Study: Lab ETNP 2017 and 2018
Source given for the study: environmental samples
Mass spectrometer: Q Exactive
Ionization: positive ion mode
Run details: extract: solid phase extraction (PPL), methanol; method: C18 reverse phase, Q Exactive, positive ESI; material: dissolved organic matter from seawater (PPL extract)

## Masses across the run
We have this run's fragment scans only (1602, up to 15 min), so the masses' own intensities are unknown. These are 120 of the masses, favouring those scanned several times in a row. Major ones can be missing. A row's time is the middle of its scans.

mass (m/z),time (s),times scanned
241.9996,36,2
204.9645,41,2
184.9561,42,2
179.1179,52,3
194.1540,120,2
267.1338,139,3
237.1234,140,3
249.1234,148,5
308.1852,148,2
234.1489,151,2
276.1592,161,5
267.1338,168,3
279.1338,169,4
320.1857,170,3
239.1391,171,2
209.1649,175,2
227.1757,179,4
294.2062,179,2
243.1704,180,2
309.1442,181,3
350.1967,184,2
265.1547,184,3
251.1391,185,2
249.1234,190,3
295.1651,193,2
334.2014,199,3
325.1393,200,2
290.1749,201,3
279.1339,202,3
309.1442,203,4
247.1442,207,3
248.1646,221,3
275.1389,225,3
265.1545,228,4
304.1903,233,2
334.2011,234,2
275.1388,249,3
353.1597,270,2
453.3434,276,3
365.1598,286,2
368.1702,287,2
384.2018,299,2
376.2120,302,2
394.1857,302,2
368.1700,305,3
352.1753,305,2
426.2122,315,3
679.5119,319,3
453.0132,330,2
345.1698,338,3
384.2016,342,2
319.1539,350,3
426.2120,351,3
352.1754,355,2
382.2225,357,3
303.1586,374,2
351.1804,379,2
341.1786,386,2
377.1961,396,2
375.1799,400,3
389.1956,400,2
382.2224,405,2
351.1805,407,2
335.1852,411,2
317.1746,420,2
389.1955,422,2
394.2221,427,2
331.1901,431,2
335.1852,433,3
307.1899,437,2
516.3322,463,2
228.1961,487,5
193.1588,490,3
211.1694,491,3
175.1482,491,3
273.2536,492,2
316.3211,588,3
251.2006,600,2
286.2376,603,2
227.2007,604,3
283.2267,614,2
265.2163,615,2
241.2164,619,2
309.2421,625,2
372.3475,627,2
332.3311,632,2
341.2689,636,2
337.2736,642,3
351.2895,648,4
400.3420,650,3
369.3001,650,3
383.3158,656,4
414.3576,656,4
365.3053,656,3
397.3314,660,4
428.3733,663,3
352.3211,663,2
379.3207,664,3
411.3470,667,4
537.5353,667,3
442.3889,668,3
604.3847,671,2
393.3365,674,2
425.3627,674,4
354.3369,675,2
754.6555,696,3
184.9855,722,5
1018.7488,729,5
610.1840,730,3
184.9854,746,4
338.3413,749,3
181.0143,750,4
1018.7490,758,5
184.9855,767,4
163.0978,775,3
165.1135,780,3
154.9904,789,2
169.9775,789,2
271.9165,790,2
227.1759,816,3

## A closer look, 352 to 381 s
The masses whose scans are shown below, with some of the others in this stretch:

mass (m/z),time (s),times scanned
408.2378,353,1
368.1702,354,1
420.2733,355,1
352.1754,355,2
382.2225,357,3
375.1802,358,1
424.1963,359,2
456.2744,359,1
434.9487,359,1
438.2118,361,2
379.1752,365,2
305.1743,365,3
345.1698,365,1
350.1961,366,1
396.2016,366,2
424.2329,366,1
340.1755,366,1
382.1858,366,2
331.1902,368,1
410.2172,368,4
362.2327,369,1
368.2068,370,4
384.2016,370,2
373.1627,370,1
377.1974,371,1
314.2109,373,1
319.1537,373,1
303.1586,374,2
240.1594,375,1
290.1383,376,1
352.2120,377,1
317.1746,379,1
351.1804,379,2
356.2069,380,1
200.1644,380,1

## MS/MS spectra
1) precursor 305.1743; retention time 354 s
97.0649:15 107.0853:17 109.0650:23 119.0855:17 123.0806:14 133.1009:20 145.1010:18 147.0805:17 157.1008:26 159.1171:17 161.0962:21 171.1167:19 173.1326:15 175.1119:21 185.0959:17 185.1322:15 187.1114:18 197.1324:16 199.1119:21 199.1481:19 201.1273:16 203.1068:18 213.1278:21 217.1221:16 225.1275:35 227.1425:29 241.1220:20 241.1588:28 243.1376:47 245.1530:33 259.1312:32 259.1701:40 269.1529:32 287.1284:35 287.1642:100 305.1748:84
The ion is C18H25O4+.
Peak formulas, by exact mass:
- 97.0649: C6H9O+
- 107.0853: C8H11+ (loss of C10H14O4)
- 109.0650: C7H9O+ (loss of C11H16O3)
- 119.0855: C9H11+ (loss of C9H14O4)
- 123.0806: C8H11O+ (loss of C10H14O3)
- 133.1009: C10H13+ (loss of C8H12O4)
- 145.1010: C11H13+ (loss of C7H12O4)
- 147.0805: C10H11O+ (loss of C8H14O3)
- 157.1008: C12H13+ (loss of C6H12O4)
- 159.1171: C12H15+ (loss of C6H10O4)
- 161.0962: C11H13O+ (loss of C7H12O3)
- 171.1167: C13H15+ (loss of C5H10O4)
- 173.1326: C13H17+ (loss of C5H8O4)
- 175.1119: C12H15O+ (loss of C6H10O3)
- 185.0959: C13H13O+ (loss of C5H12O3)
- 185.1322: C14H17+ (loss of C4H8O4)
- 187.1114: C13H15O+ (loss of C5H10O3)
- 197.1324: C15H17+ (loss of C3H8O4)
- 199.1119: C14H15O+ (loss of C4H10O3)
- 199.1481: C15H19+ (loss of C3H6O4)
- 201.1273: C14H17O+ (loss of C4H8O3)
- 203.1068: C13H15O2+ (loss of C5H10O2)
- 213.1278: C15H17O+ (loss of C3H8O3)
- 217.1221: C14H17O2+ (loss of C4H8O2)
- 225.1275: C16H17O+
- 227.1425: C16H19O+ (loss of C2H6O3)
- 241.1220: C16H17O2+
- 241.1588: C17H21O+ (loss of CH2O2 + H2O)
- 243.1376: C16H19O2+ (loss of C2H6O2)
- 245.1530: C16H21O2+ (loss of C2H4O2)
- 259.1701: C17H23O2+ (loss of CH2O2)
- 269.1529: C18H21O2+ (loss of 2 H2O)
- 287.1642: C18H23O3+ (loss of H2O)
- 305.1748: C18H25O4+ precursor

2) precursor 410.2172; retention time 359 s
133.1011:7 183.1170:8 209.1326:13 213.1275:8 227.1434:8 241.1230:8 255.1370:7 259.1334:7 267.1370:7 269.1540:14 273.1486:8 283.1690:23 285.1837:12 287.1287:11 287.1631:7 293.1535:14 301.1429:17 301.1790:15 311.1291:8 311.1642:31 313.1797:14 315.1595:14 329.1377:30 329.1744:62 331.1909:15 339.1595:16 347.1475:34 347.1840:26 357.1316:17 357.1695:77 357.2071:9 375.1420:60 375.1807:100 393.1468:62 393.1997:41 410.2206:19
Likely formula C21H28O7 ([M+NH4]+, ion C21H32NO7+).
Peak formulas, by exact mass:
- 133.1011: C10H13+
- 183.1170: C14H15+
- 209.1326: C16H17+
- 213.1275: C15H17O+ (loss of C6H15NO6)
- 227.1434: C16H19O+ (loss of C5H13NO6)
- 259.1334: C16H19O3+ (loss of C5H13NO4)
- 267.1370: C18H19O2+
- 269.1540: C18H21O2+
- 273.1486: C17H21O3+ (loss of C4H11NO4)
- 283.1690: C19H23O2+
- 287.1631: C18H23O3+ (loss of C3H9NO4)
- 293.1535: C20H21O2+
- 301.1429: C18H21O4+
- 301.1790: C19H25O3+ (loss of C2H7NO4)
- 311.1642: C20H23O3+
- 313.1797: C20H25O3+
- 315.1595: C19H23O4+
- 329.1377: C19H21O5+
- 329.1744: C20H25O4+
- 331.1909: C20H27O4+ (loss of CH5NO3)
- 339.1595: C21H23O4+
- 347.1840: C20H27O5+ (loss of CH5NO2)
- 357.1695: C21H25O5+ (loss of 2 H2O + NH3)
- 375.1807: C21H27O6+ (loss of H2O + NH3)
- 410.2206: C21H32NO7+ precursor

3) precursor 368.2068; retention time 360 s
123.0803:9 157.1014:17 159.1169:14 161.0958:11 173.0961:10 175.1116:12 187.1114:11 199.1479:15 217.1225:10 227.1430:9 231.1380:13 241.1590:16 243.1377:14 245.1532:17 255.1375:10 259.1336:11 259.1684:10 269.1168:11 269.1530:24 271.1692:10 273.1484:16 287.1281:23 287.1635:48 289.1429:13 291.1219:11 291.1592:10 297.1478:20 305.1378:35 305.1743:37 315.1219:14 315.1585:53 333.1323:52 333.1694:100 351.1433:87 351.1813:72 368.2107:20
Likely formula C19H26O6 ([M+NH4]+, ion C19H30NO6+).
Peak formulas, by exact mass:
- 123.0803: C8H11O+
- 157.1014: C12H13+
- 159.1169: C12H15+
- 161.0958: C11H13O+
- 173.0961: C12H13O+ (loss of C7H17NO5)
- 175.1116: C12H15O+ (loss of C7H15NO5)
- 187.1114: C13H15O+ (loss of C6H15NO5)
- 199.1479: C15H19+ (loss of C4H11NO6)
- 217.1225: C14H17O2+ (loss of C5H13NO4)
- 227.1430: C16H19O+
- 231.1380: C15H19O2+ (loss of C4H11NO4)
- 241.1590: C17H21O+
- 243.1377: C16H19O2+
- 245.1532: C16H21O2+ (loss of C3H9NO4)
- 255.1375: C17H19O2+
- 259.1336: C16H19O3+
- 259.1684: C17H23O2+ (loss of C2H7NO4)
- 269.1168: C17H17O3+
- 269.1530: C18H21O2+
- 271.1692: C18H23O2+
- 273.1484: C17H21O3+
- 287.1281: C17H19O4+
- 287.1635: C18H23O3+
- 289.1429: C17H21O4+
- 291.1219: C16H19O5+
- 291.1592: C17H23O4+ (loss of C2H7NO2)
- 297.1478: C19H21O3+
- 305.1378: C17H21O5+
- 305.1743: C18H25O4+ (loss of CH5NO2)
- 315.1585: C19H23O4+ (loss of 2 H2O + NH3)
- 333.1694: C19H25O5+ (loss of H2O + NH3)
- 351.1813: C19H27O6+ (loss of NH3)
- 368.2107: C19H30NO6+ precursor

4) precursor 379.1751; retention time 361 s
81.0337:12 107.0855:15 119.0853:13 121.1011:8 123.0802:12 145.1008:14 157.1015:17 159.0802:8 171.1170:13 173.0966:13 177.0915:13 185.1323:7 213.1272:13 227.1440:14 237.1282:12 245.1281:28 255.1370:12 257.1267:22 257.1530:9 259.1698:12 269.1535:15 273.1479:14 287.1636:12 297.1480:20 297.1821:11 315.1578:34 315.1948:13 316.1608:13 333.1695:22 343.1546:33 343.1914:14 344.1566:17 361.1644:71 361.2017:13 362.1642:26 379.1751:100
Likely formula C20H26O7 ([M+H]+, ion C20H27O7+).
Peak formulas, by exact mass:
- 81.0337: C5H5O+
- 107.0855: C8H11+
- 119.0853: C9H11+
- 121.1011: C9H13+
- 123.0802: C8H11O+
- 145.1008: C11H13+
- 157.1015: C12H13+
- 159.0802: C11H11O+
- 171.1170: C13H15+
- 173.0966: C12H13O+
- 177.0915: C11H13O2+
- 185.1323: C14H17+ (loss of C6H10O7)
- 213.1272: C15H17O+ (loss of C5H10O6)
- 227.1440: C16H19O+ (loss of C4H8O6)
- 237.1282: C17H17O+
- 255.1370: C17H19O2+ (loss of C3H8O5)
- 257.1530: C17H21O2+ (loss of C3H6O5)
- 259.1698: C17H23O2+ (loss of C3H4O5)
- 269.1535: C18H21O2+ (loss of C2H6O5)
- 273.1479: C17H21O3+ (loss of C3H6O4)
- 287.1636: C18H23O3+ (loss of C2H4O4)
- 297.1480: C19H21O3+
- 333.1695: C19H25O5+ (loss of CH2O2)
- 343.1546: C20H23O5+ (loss of 2 H2O)
- 361.1644: C20H25O6+ (loss of H2O)
- 379.1751: C20H27O7+ precursor

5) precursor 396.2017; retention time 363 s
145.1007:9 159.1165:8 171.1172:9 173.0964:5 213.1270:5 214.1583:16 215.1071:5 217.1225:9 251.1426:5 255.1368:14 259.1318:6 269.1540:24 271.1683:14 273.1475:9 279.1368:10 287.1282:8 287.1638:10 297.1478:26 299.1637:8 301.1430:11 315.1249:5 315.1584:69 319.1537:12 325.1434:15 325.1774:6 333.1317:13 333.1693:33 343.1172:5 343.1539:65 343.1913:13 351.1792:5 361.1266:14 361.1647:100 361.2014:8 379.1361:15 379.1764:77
Likely formula C20H26O7 ([M+NH4]+, ion C20H30NO7+).
Peak formulas, by exact mass:
- 145.1007: C11H13+
- 159.1165: C12H15+
- 171.1172: C13H15+
- 173.0964: C12H13O+
- 213.1270: C15H17O+ (loss of C5H13NO6)
- 214.1583: C15H20N+ (loss of C5H10O7)
- 215.1071: C14H15O2+ (loss of C6H15NO5)
- 217.1225: C14H17O2+ (loss of C6H13NO5)
- 251.1426: C18H19O+
- 269.1540: C18H21O2+
- 271.1683: C18H23O2+ (loss of C2H7NO5)
- 287.1282: C17H19O4+
- 287.1638: C18H23O3+ (loss of C2H7NO4)
- 297.1478: C19H21O3+
- 299.1637: C19H23O3+
- 301.1430: C18H21O4+
- 315.1584: C19H23O4+
- 319.1537: C18H23O5+ (loss of C2H7NO2)
- 325.1434: C20H21O4+
- 333.1693: C19H25O5+ (loss of CH5NO2)
- 343.1539: C20H23O5+ (loss of 2 H2O + NH3)
- 351.1792: C19H27O6+ (loss of CH3NO)
- 361.1647: C20H25O6+ (loss of H2O + NH3)
- 379.1764: C20H27O7+ (loss of NH3)

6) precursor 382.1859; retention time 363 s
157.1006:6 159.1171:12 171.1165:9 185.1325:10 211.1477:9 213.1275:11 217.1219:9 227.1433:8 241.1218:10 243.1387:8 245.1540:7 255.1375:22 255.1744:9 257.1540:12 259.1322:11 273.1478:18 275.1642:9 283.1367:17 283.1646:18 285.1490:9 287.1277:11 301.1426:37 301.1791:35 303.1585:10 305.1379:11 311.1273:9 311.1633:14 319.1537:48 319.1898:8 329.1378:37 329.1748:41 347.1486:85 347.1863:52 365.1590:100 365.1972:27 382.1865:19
Likely formula C19H24O7 ([M+NH4]+, ion C19H28NO7+).
Peak formulas, by exact mass:
- 157.1006: C12H13+
- 159.1171: C12H15+
- 171.1165: C13H15+
- 185.1325: C14H17+ (loss of C5H11NO7)
- 211.1477: C16H19+ (loss of C3H9NO7)
- 213.1275: C15H17O+ (loss of C4H11NO6)
- 217.1219: C14H17O2+ (loss of C5H11NO5)
- 227.1433: C16H19O+ (loss of C3H9NO6)
- 241.1218: C16H17O2+
- 243.1387: C16H19O2+ (loss of C3H9NO5)
- 245.1540: C16H21O2+ (loss of C3H7NO5)
- 255.1375: C17H19O2+
- 255.1744: C18H23O+ (loss of CH5NO6)
- 257.1540: C17H21O2+ (loss of C2H7NO5)
- 259.1322: C16H19O3+ (loss of C3H9NO4)
- 273.1478: C17H21O3+ (loss of C2H7NO4)
- 275.1642: C17H23O3+ (loss of C2H5NO4)
- 285.1490: C18H21O3+
- 287.1277: C17H19O4+
- 301.1426: C18H21O4+
- 303.1585: C18H23O4+ (loss of CH5NO3)
- 305.1379: C17H21O5+ (loss of C2H7NO2)
- 311.1273: C19H19O4+
- 319.1537: C18H23O5+ (loss of CH5NO2)
- 329.1378: C19H21O5+ (loss of 2 H2O + NH3)
- 347.1486: C19H23O6+ (loss of H2O + NH3)
- 365.1590: C19H25O7+ (loss of NH3)
- 382.1865: C19H28NO7+ precursor

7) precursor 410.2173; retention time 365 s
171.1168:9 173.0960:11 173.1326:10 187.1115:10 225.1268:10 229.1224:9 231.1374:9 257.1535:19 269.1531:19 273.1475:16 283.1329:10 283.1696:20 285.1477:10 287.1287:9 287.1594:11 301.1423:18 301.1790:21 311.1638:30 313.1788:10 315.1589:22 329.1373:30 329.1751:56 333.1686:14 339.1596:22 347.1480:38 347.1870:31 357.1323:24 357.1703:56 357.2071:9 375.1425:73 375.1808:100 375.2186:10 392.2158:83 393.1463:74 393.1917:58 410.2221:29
Likely formula C21H28O7 ([M+NH4]+, ion C21H32NO7+).
Peak formulas, by exact mass:
- 171.1168: C13H15+
- 173.0960: C12H13O+
- 173.1326: C13H17+
- 187.1115: C13H15O+
- 225.1268: C16H17O+
- 229.1224: C15H17O2+ (loss of C6H15NO5)
- 231.1374: C15H19O2+ (loss of C6H13NO5)
- 257.1535: C17H21O2+ (loss of C4H11NO5)
- 269.1531: C18H21O2+
- 273.1475: C17H21O3+ (loss of C4H11NO4)
- 283.1329: C18H19O3+
- 283.1696: C19H23O2+
- 285.1477: C18H21O3+
- 301.1423: C18H21O4+
- 301.1790: C19H25O3+ (loss of C2H7NO4)
- 311.1638: C20H23O3+
- 313.1788: C20H25O3+
- 315.1589: C19H23O4+
- 329.1373: C19H21O5+
- 329.1751: C20H25O4+
- 333.1686: C19H25O5+ (loss of C2H7NO2)
- 339.1596: C21H23O4+
- 347.1480: C19H23O6+
- 357.1703: C21H25O5+ (loss of 2 H2O + NH3)
- 375.1808: C21H27O6+ (loss of H2O + NH3)
- 393.1917: C21H29O7+ (loss of NH3)
- 410.2221: C21H32NO7+ precursor

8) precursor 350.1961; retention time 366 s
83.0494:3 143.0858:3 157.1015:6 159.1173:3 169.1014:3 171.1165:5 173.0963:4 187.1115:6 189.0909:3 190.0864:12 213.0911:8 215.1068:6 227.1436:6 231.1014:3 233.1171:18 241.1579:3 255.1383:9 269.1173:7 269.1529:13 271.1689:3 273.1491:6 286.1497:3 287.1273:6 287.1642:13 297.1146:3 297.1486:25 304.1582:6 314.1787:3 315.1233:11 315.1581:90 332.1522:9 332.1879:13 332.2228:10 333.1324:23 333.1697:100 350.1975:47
The ion is C19H28NO5+.
Peak formulas, by exact mass:
- 157.1015: C12H13+ (loss of C7H15NO5)
- 171.1165: C13H15+ (loss of C6H13NO5)
- 187.1115: C13H15O+ (loss of C6H13NO4)
- 190.0864: C11H12NO2+ (loss of C8H16O3)
- 215.1068: C14H15O2+ (loss of C5H13NO3)
- 227.1436: C16H19O+ (loss of C3H9NO4)
- 233.1171: C14H17O3+ (loss of C5H11NO2)
- 255.1383: C17H19O2+
- 269.1173: C17H17O3+
- 269.1529: C18H21O2+
- 273.1491: C17H21O3+ (loss of C2H7NO2)
- 287.1273: C17H19O4+
- 287.1642: C18H23O3+ (loss of CH5NO2)
- 297.1486: C19H21O3+ (loss of 2 H2O + NH3)
- 315.1581: C19H23O4+ (loss of H2O + NH3)
- 333.1697: C19H25O5+ (loss of NH3)
- 350.1975: C19H28NO5+ precursor

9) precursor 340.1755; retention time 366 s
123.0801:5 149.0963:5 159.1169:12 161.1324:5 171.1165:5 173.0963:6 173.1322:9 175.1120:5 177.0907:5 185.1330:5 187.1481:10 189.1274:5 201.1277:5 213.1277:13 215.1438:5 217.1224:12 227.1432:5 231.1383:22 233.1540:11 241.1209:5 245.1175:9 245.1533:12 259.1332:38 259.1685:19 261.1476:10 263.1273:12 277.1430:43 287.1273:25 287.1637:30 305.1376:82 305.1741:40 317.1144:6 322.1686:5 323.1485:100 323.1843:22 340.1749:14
The ion is C17H26NO6+.
Peak formulas, by exact mass:
- 123.0801: C8H11O+
- 149.0963: C10H13O+ (loss of C7H13NO5)
- 159.1169: C12H15+ (loss of C5H11NO6)
- 161.1324: C12H17+ (loss of C5H9NO6)
- 171.1165: C13H15+ (loss of C4H11NO6)
- 173.0963: C12H13O+ (loss of C5H13NO5)
- 173.1322: C13H17+ (loss of C4H9NO6)
- 175.1120: C12H15O+ (loss of C5H11NO5)
- 177.0907: C11H13O2+ (loss of C6H13NO4)
- 185.1330: C14H17+ (loss of C3H9NO6)
- 187.1481: C14H19+ (loss of C3H7NO6)
- 189.1274: C13H17O+ (loss of C4H9NO5)
- 201.1277: C14H17O+ (loss of C3H9NO5)
- 213.1277: C15H17O+
- 215.1438: C15H19O+ (loss of C2H7NO5)
- 217.1224: C14H17O2+ (loss of C3H9NO4)
- 227.1432: C16H19O+
- 231.1383: C15H19O2+ (loss of C2H7NO4)
- 233.1540: C15H21O2+ (loss of C2H5NO4)
- 245.1175: C15H17O3+
- 245.1533: C16H21O2+ (loss of CH5NO4)
- 259.1332: C16H19O3+
- 261.1476: C16H21O3+ (loss of CH5NO3)
- 263.1273: C15H19O4+ (loss of C2H7NO2)
- 277.1430: C16H21O4+ (loss of CH5NO2)
- 287.1273: C17H19O4+ (loss of 2 H2O + NH3)
- 305.1376: C17H21O5+ (loss of H2O + NH3)
- 323.1485: C17H23O6+ (loss of NH3)
- 340.1749: C17H26NO6+ precursor

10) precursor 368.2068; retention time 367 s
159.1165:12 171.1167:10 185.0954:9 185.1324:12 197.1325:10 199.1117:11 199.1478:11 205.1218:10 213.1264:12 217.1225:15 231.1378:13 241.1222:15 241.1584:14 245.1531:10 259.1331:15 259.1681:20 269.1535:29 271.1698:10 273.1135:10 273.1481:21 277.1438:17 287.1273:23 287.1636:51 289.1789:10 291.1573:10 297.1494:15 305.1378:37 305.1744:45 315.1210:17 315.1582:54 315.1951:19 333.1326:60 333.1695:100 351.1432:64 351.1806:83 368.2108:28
Likely formula C19H26O6 ([M+NH4]+, ion C19H30NO6+).
Peak formulas, by exact mass:
- 159.1165: C12H15+
- 171.1167: C13H15+ (loss of C6H15NO6)
- 185.0954: C13H13O+
- 185.1324: C14H17+ (loss of C5H13NO6)
- 197.1325: C15H17+
- 199.1117: C14H15O+
- 199.1478: C15H19+ (loss of C4H11NO6)
- 205.1218: C13H17O2+ (loss of C6H13NO4)
- 217.1225: C14H17O2+ (loss of C5H13NO4)
- 231.1378: C15H19O2+ (loss of C4H11NO4)
- 241.1222: C16H17O2+
- 241.1584: C17H21O+
- 245.1531: C16H21O2+ (loss of C3H9NO4)
- 259.1331: C16H19O3+
- 269.1535: C18H21O2+
- 271.1698: C18H23O2+
- 273.1481: C17H21O3+
- 277.1438: C16H21O4+ (loss of C3H9NO2)
- 287.1273: C17H19O4+
- 287.1636: C18H23O3+
- 289.1789: C18H25O3+ (loss of CH5NO3)
- 297.1494: C19H21O3+
- 305.1378: C17H21O5+
- 305.1744: C18H25O4+ (loss of CH5NO2)
- 315.1582: C19H23O4+ (loss of 2 H2O + NH3)
- 333.1695: C19H25O5+ (loss of H2O + NH3)
- 351.1806: C19H27O6+ (loss of NH3)
- 368.2108: C19H30NO6+ precursor

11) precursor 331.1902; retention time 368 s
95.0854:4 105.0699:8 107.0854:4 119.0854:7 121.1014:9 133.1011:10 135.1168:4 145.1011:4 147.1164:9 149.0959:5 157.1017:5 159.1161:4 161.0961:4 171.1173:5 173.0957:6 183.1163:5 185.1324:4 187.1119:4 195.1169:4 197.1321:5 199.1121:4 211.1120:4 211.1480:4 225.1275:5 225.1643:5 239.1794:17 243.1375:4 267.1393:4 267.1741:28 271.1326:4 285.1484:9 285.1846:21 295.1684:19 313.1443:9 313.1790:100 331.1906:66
The ion is C20H27O4+.
Peak formulas, by exact mass:
- 105.0699: C8H9+
- 107.0854: C8H11+
- 119.0854: C9H11+
- 121.1014: C9H13+
- 133.1011: C10H13+ (loss of C10H14O4)
- 147.1164: C11H15+ (loss of C9H12O4)
- 149.0959: C10H13O+ (loss of C10H14O3)
- 157.1017: C12H13+ (loss of C8H14O4)
- 159.1161: C12H15+ (loss of C8H12O4)
- 171.1173: C13H15+ (loss of C7H12O4)
- 173.0957: C12H13O+ (loss of C8H14O3)
- 183.1163: C14H15+ (loss of C6H12O4)
- 185.1324: C14H17+ (loss of C6H10O4)
- 195.1169: C15H15+ (loss of C5H12O4)
- 197.1321: C15H17+ (loss of C5H10O4)
- 225.1275: C16H17O+ (loss of C4H10O3)
- 225.1643: C17H21+ (loss of C3H6O4)
- 239.1794: C18H23+ (loss of C2H4O4)
- 267.1741: C19H23O+ (loss of CH2O2 + H2O)
- 271.1326: C17H19O3+ (loss of C3H8O)
- 285.1484: C18H21O3+ (loss of C2H6O)
- 285.1846: C19H25O2+ (loss of CH2O2)
- 295.1684: C20H23O2+ (loss of 2 H2O)
- 313.1790: C20H25O3+ (loss of H2O)
- 331.1906: C20H27O4+ precursor

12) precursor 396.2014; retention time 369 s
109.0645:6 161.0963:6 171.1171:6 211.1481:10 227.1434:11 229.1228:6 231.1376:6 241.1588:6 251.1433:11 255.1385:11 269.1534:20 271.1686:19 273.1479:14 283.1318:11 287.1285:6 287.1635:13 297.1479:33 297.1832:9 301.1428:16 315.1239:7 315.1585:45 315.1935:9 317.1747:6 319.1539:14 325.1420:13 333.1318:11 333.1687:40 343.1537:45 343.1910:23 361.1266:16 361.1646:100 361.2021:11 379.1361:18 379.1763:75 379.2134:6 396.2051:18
Likely formula C20H26O7 ([M+NH4]+, ion C20H30NO7+).
Peak formulas, by exact mass:
- 109.0645: C7H9O+
- 161.0963: C11H13O+
- 171.1171: C13H15+
- 211.1481: C16H19+ (loss of C4H11NO7)
- 227.1434: C16H19O+ (loss of C4H11NO6)
- 229.1228: C15H17O2+ (loss of C5H13NO5)
- 231.1376: C15H19O2+ (loss of C5H11NO5)
- 241.1588: C17H21O+ (loss of C3H9NO6)
- 251.1433: C18H19O+
- 255.1385: C17H19O2+
- 269.1534: C18H21O2+
- 271.1686: C18H23O2+ (loss of C2H7NO5)
- 273.1479: C17H21O3+ (loss of C3H9NO4)
- 283.1318: C18H19O3+
- 287.1285: C17H19O4+
- 287.1635: C18H23O3+ (loss of C2H7NO4)
- 297.1479: C19H21O3+
- 301.1428: C18H21O4+
- 315.1585: C19H23O4+
- 317.1747: C19H25O4+ (loss of CH5NO3)
- 319.1539: C18H23O5+ (loss of C2H7NO2)
- 333.1687: C19H25O5+ (loss of CH5NO2)
- 343.1537: C20H23O5+ (loss of 2 H2O + NH3)
- 361.1646: C20H25O6+ (loss of H2O + NH3)
- 379.1763: C20H27O7+ (loss of NH3)
- 396.2051: C20H30NO7+ precursor

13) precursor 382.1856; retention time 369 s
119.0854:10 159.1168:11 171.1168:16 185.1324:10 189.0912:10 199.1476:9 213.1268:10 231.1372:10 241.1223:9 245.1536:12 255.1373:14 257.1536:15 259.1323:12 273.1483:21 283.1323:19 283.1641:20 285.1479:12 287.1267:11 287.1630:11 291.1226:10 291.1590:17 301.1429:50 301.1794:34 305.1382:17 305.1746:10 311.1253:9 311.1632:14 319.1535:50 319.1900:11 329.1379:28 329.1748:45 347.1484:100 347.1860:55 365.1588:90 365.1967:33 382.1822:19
Likely formula C19H24O7 ([M+NH4]+, ion C19H28NO7+).
Peak formulas, by exact mass:
- 119.0854: C9H11+
- 159.1168: C12H15+
- 171.1168: C13H15+
- 185.1324: C14H17+ (loss of C5H11NO7)
- 189.0912: C12H13O2+ (loss of C7H15NO5)
- 199.1476: C15H19+ (loss of C4H9NO7)
- 213.1268: C15H17O+ (loss of C4H11NO6)
- 231.1372: C15H19O2+ (loss of C4H9NO5)
- 241.1223: C16H17O2+
- 245.1536: C16H21O2+ (loss of C3H7NO5)
- 255.1373: C17H19O2+
- 257.1536: C17H21O2+ (loss of C2H7NO5)
- 259.1323: C16H19O3+ (loss of C3H9NO4)
- 273.1483: C17H21O3+ (loss of C2H7NO4)
- 283.1323: C18H19O3+
- 285.1479: C18H21O3+
- 287.1267: C17H19O4+
- 291.1226: C16H19O5+ (loss of C3H9NO2)
- 291.1590: C17H23O4+ (loss of C2H5NO3)
- 301.1429: C18H21O4+
- 305.1382: C17H21O5+ (loss of C2H7NO2)
- 305.1746: C18H25O4+ (loss of CH3NO3)
- 319.1535: C18H23O5+ (loss of CH5NO2)
- 329.1379: C19H21O5+ (loss of 2 H2O + NH3)
- 347.1484: C19H23O6+ (loss of H2O + NH3)
- 365.1588: C19H25O7+ (loss of NH3)
- 382.1822: C19H28NO7+ precursor

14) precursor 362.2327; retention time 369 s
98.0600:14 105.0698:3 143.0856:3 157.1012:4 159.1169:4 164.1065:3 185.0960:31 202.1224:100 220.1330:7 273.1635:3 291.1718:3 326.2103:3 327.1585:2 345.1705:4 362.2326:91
The ion is C21H32NO4+.
Peak formulas, by exact mass:
- 98.0600: C5H8NO+
- 157.1012: C12H13+
- 185.0960: C13H13O+ (loss of C8H19NO3)
- 202.1224: C13H16NO+ (loss of C8H16O3)
- 220.1330: C13H18NO2+ (loss of C8H14O2)
- 362.2326: C21H32NO4+ precursor

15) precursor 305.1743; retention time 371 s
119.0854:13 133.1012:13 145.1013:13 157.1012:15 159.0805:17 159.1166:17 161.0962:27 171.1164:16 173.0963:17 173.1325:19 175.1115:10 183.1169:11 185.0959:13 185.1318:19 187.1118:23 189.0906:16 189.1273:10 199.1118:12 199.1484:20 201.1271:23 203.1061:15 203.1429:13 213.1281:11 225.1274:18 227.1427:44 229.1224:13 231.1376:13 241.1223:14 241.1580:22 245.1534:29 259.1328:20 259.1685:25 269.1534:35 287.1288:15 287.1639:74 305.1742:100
The ion is C18H25O4+.
Peak formulas, by exact mass:
- 119.0854: C9H11+ (loss of C9H14O4)
- 133.1012: C10H13+ (loss of C8H12O4)
- 145.1013: C11H13+ (loss of C7H12O4)
- 157.1012: C12H13+ (loss of C6H12O4)
- 159.0805: C11H11O+ (loss of C7H14O3)
- 159.1166: C12H15+ (loss of C6H10O4)
- 161.0962: C11H13O+ (loss of C7H12O3)
- 171.1164: C13H15+ (loss of C5H10O4)
- 173.0963: C12H13O+ (loss of C6H12O3)
- 173.1325: C13H17+ (loss of C5H8O4)
- 175.1115: C12H15O+ (loss of C6H10O3)
- 183.1169: C14H15+ (loss of C4H10O4)
- 185.0959: C13H13O+ (loss of C5H12O3)
- 185.1318: C14H17+ (loss of C4H8O4)
- 187.1118: C13H15O+ (loss of C5H10O3)
- 189.0906: C12H13O2+ (loss of C6H12O2)
- 189.1273: C13H17O+ (loss of C5H8O3)
- 199.1118: C14H15O+ (loss of C4H10O3)
- 199.1484: C15H19+ (loss of C3H6O4)
- 201.1271: C14H17O+ (loss of C4H8O3)
- 203.1061: C13H15O2+ (loss of C5H10O2)
- 203.1429: C14H19O+ (loss of C4H6O3)
- 213.1281: C15H17O+ (loss of C3H8O3)
- 225.1274: C16H17O+
- 227.1427: C16H19O+ (loss of C2H6O3)
- 229.1224: C15H17O2+ (loss of C3H8O2)
- 231.1376: C15H19O2+ (loss of C3H6O2)
- 241.1223: C16H17O2+
- 241.1580: C17H21O+ (loss of CH2O2 + H2O)
- 245.1534: C16H21O2+ (loss of C2H4O2)
- 259.1328: C16H19O3+ (loss of C2H6O)
- 259.1685: C17H23O2+ (loss of CH2O2)
- 269.1534: C18H21O2+ (loss of 2 H2O)
- 287.1639: C18H23O3+ (loss of H2O)
- 305.1742: C18H25O4+ precursor

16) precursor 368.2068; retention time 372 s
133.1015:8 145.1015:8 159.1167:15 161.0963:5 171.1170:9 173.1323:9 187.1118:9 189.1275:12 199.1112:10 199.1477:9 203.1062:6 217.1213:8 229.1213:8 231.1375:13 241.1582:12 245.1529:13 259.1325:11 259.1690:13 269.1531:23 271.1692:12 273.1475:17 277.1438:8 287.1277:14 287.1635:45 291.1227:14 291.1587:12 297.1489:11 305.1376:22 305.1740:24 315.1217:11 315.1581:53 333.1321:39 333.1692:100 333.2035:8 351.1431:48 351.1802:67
Likely formula C19H26O6 ([M+NH4]+, ion C19H30NO6+).
Peak formulas, by exact mass:
- 133.1015: C10H13+
- 145.1015: C11H13+
- 159.1167: C12H15+
- 161.0963: C11H13O+
- 171.1170: C13H15+ (loss of C6H15NO6)
- 173.1323: C13H17+ (loss of C6H13NO6)
- 187.1118: C13H15O+ (loss of C6H15NO5)
- 189.1275: C13H17O+ (loss of C6H13NO5)
- 199.1112: C14H15O+
- 199.1477: C15H19+ (loss of C4H11NO6)
- 203.1062: C13H15O2+ (loss of C6H15NO4)
- 231.1375: C15H19O2+ (loss of C4H11NO4)
- 241.1582: C17H21O+
- 245.1529: C16H21O2+ (loss of C3H9NO4)
- 259.1325: C16H19O3+
- 259.1690: C17H23O2+ (loss of C2H7NO4)
- 269.1531: C18H21O2+
- 271.1692: C18H23O2+
- 277.1438: C16H21O4+ (loss of C3H9NO2)
- 287.1277: C17H19O4+
- 287.1635: C18H23O3+
- 291.1227: C16H19O5+
- 291.1587: C17H23O4+ (loss of C2H7NO2)
- 297.1489: C19H21O3+
- 305.1376: C17H21O5+
- 305.1740: C18H25O4+ (loss of CH5NO2)
- 315.1581: C19H23O4+ (loss of 2 H2O + NH3)
- 333.1692: C19H25O5+ (loss of H2O + NH3)
- 351.1802: C19H27O6+ (loss of NH3)

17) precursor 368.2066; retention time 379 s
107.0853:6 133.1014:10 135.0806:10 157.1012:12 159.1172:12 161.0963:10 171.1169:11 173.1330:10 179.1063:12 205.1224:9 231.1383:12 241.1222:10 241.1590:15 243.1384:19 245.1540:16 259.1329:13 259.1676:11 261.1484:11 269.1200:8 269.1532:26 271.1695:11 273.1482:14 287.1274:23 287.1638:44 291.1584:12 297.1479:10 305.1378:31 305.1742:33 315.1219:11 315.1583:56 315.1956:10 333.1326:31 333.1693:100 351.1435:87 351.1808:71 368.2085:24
Likely formula C19H26O6 ([M+NH4]+, ion C19H30NO6+).
Peak formulas, by exact mass:
- 107.0853: C8H11+
- 133.1014: C10H13+
- 135.0806: C9H11O+
- 157.1012: C12H13+
- 159.1172: C12H15+
- 161.0963: C11H13O+
- 171.1169: C13H15+ (loss of C6H15NO6)
- 173.1330: C13H17+ (loss of C6H13NO6)
- 179.1063: C11H15O2+ (loss of C8H15NO4)
- 205.1224: C13H17O2+ (loss of C6H13NO4)
- 231.1383: C15H19O2+ (loss of C4H11NO4)
- 241.1222: C16H17O2+
- 241.1590: C17H21O+
- 243.1384: C16H19O2+
- 245.1540: C16H21O2+ (loss of C3H9NO4)
- 259.1329: C16H19O3+
- 261.1484: C16H21O3+ (loss of C3H9NO3)
- 269.1532: C18H21O2+
- 271.1695: C18H23O2+
- 273.1482: C17H21O3+
- 287.1274: C17H19O4+
- 287.1638: C18H23O3+
- 291.1584: C17H23O4+ (loss of C2H7NO2)
- 297.1479: C19H21O3+
- 305.1378: C17H21O5+
- 305.1742: C18H25O4+ (loss of CH5NO2)
- 315.1583: C19H23O4+ (loss of 2 H2O + NH3)
- 333.1693: C19H25O5+ (loss of H2O + NH3)
- 351.1808: C19H27O6+ (loss of NH3)
- 368.2085: C19H30NO6+ precursor

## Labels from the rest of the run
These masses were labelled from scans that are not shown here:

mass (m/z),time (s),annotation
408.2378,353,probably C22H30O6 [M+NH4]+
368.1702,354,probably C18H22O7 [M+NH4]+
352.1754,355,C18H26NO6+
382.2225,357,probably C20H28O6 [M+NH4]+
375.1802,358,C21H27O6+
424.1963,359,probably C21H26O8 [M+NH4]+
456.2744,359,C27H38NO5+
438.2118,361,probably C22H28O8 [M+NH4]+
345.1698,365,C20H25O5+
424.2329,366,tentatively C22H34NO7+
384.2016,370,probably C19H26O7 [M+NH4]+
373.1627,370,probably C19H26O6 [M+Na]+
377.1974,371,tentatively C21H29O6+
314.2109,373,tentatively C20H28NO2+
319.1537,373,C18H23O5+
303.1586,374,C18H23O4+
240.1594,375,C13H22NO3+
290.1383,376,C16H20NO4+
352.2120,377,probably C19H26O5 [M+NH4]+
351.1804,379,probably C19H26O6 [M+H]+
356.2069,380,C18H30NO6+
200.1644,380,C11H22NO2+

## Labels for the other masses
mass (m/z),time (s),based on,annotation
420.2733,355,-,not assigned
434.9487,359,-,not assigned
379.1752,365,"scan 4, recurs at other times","probably C20H26O7 [M+H]+ (perhaps background, or a peak's tail)"
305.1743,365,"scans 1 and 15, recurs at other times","C18H25O4+ (perhaps background, or a peak's tail)"
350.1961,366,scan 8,C19H28NO5+
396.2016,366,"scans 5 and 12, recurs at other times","probably C20H26O7 [M+NH4]+ (perhaps background, or a peak's tail)"
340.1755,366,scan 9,C17H26NO6+
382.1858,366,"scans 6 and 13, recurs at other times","probably C19H24O7 [M+NH4]+ (perhaps background, or a peak's tail)"
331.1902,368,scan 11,C20H27O4+
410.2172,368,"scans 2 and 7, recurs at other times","probably C21H28O7 [M+NH4]+ (perhaps background, or a peak's tail)"
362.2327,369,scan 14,C21H32NO4+
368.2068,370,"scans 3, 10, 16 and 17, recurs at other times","probably C19H26O6 [M+NH4]+ (perhaps background, or a peak's tail)"
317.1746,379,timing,probably [M+H-H2O]+ of the molecule that gives 352.2120 (C19H26O5)

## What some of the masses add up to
- At 377 s, 2 masses probably come from one molecule, C19H26O5: 352.2120 [M+NH4]+ and 317.1746 [M+H-H2O]+.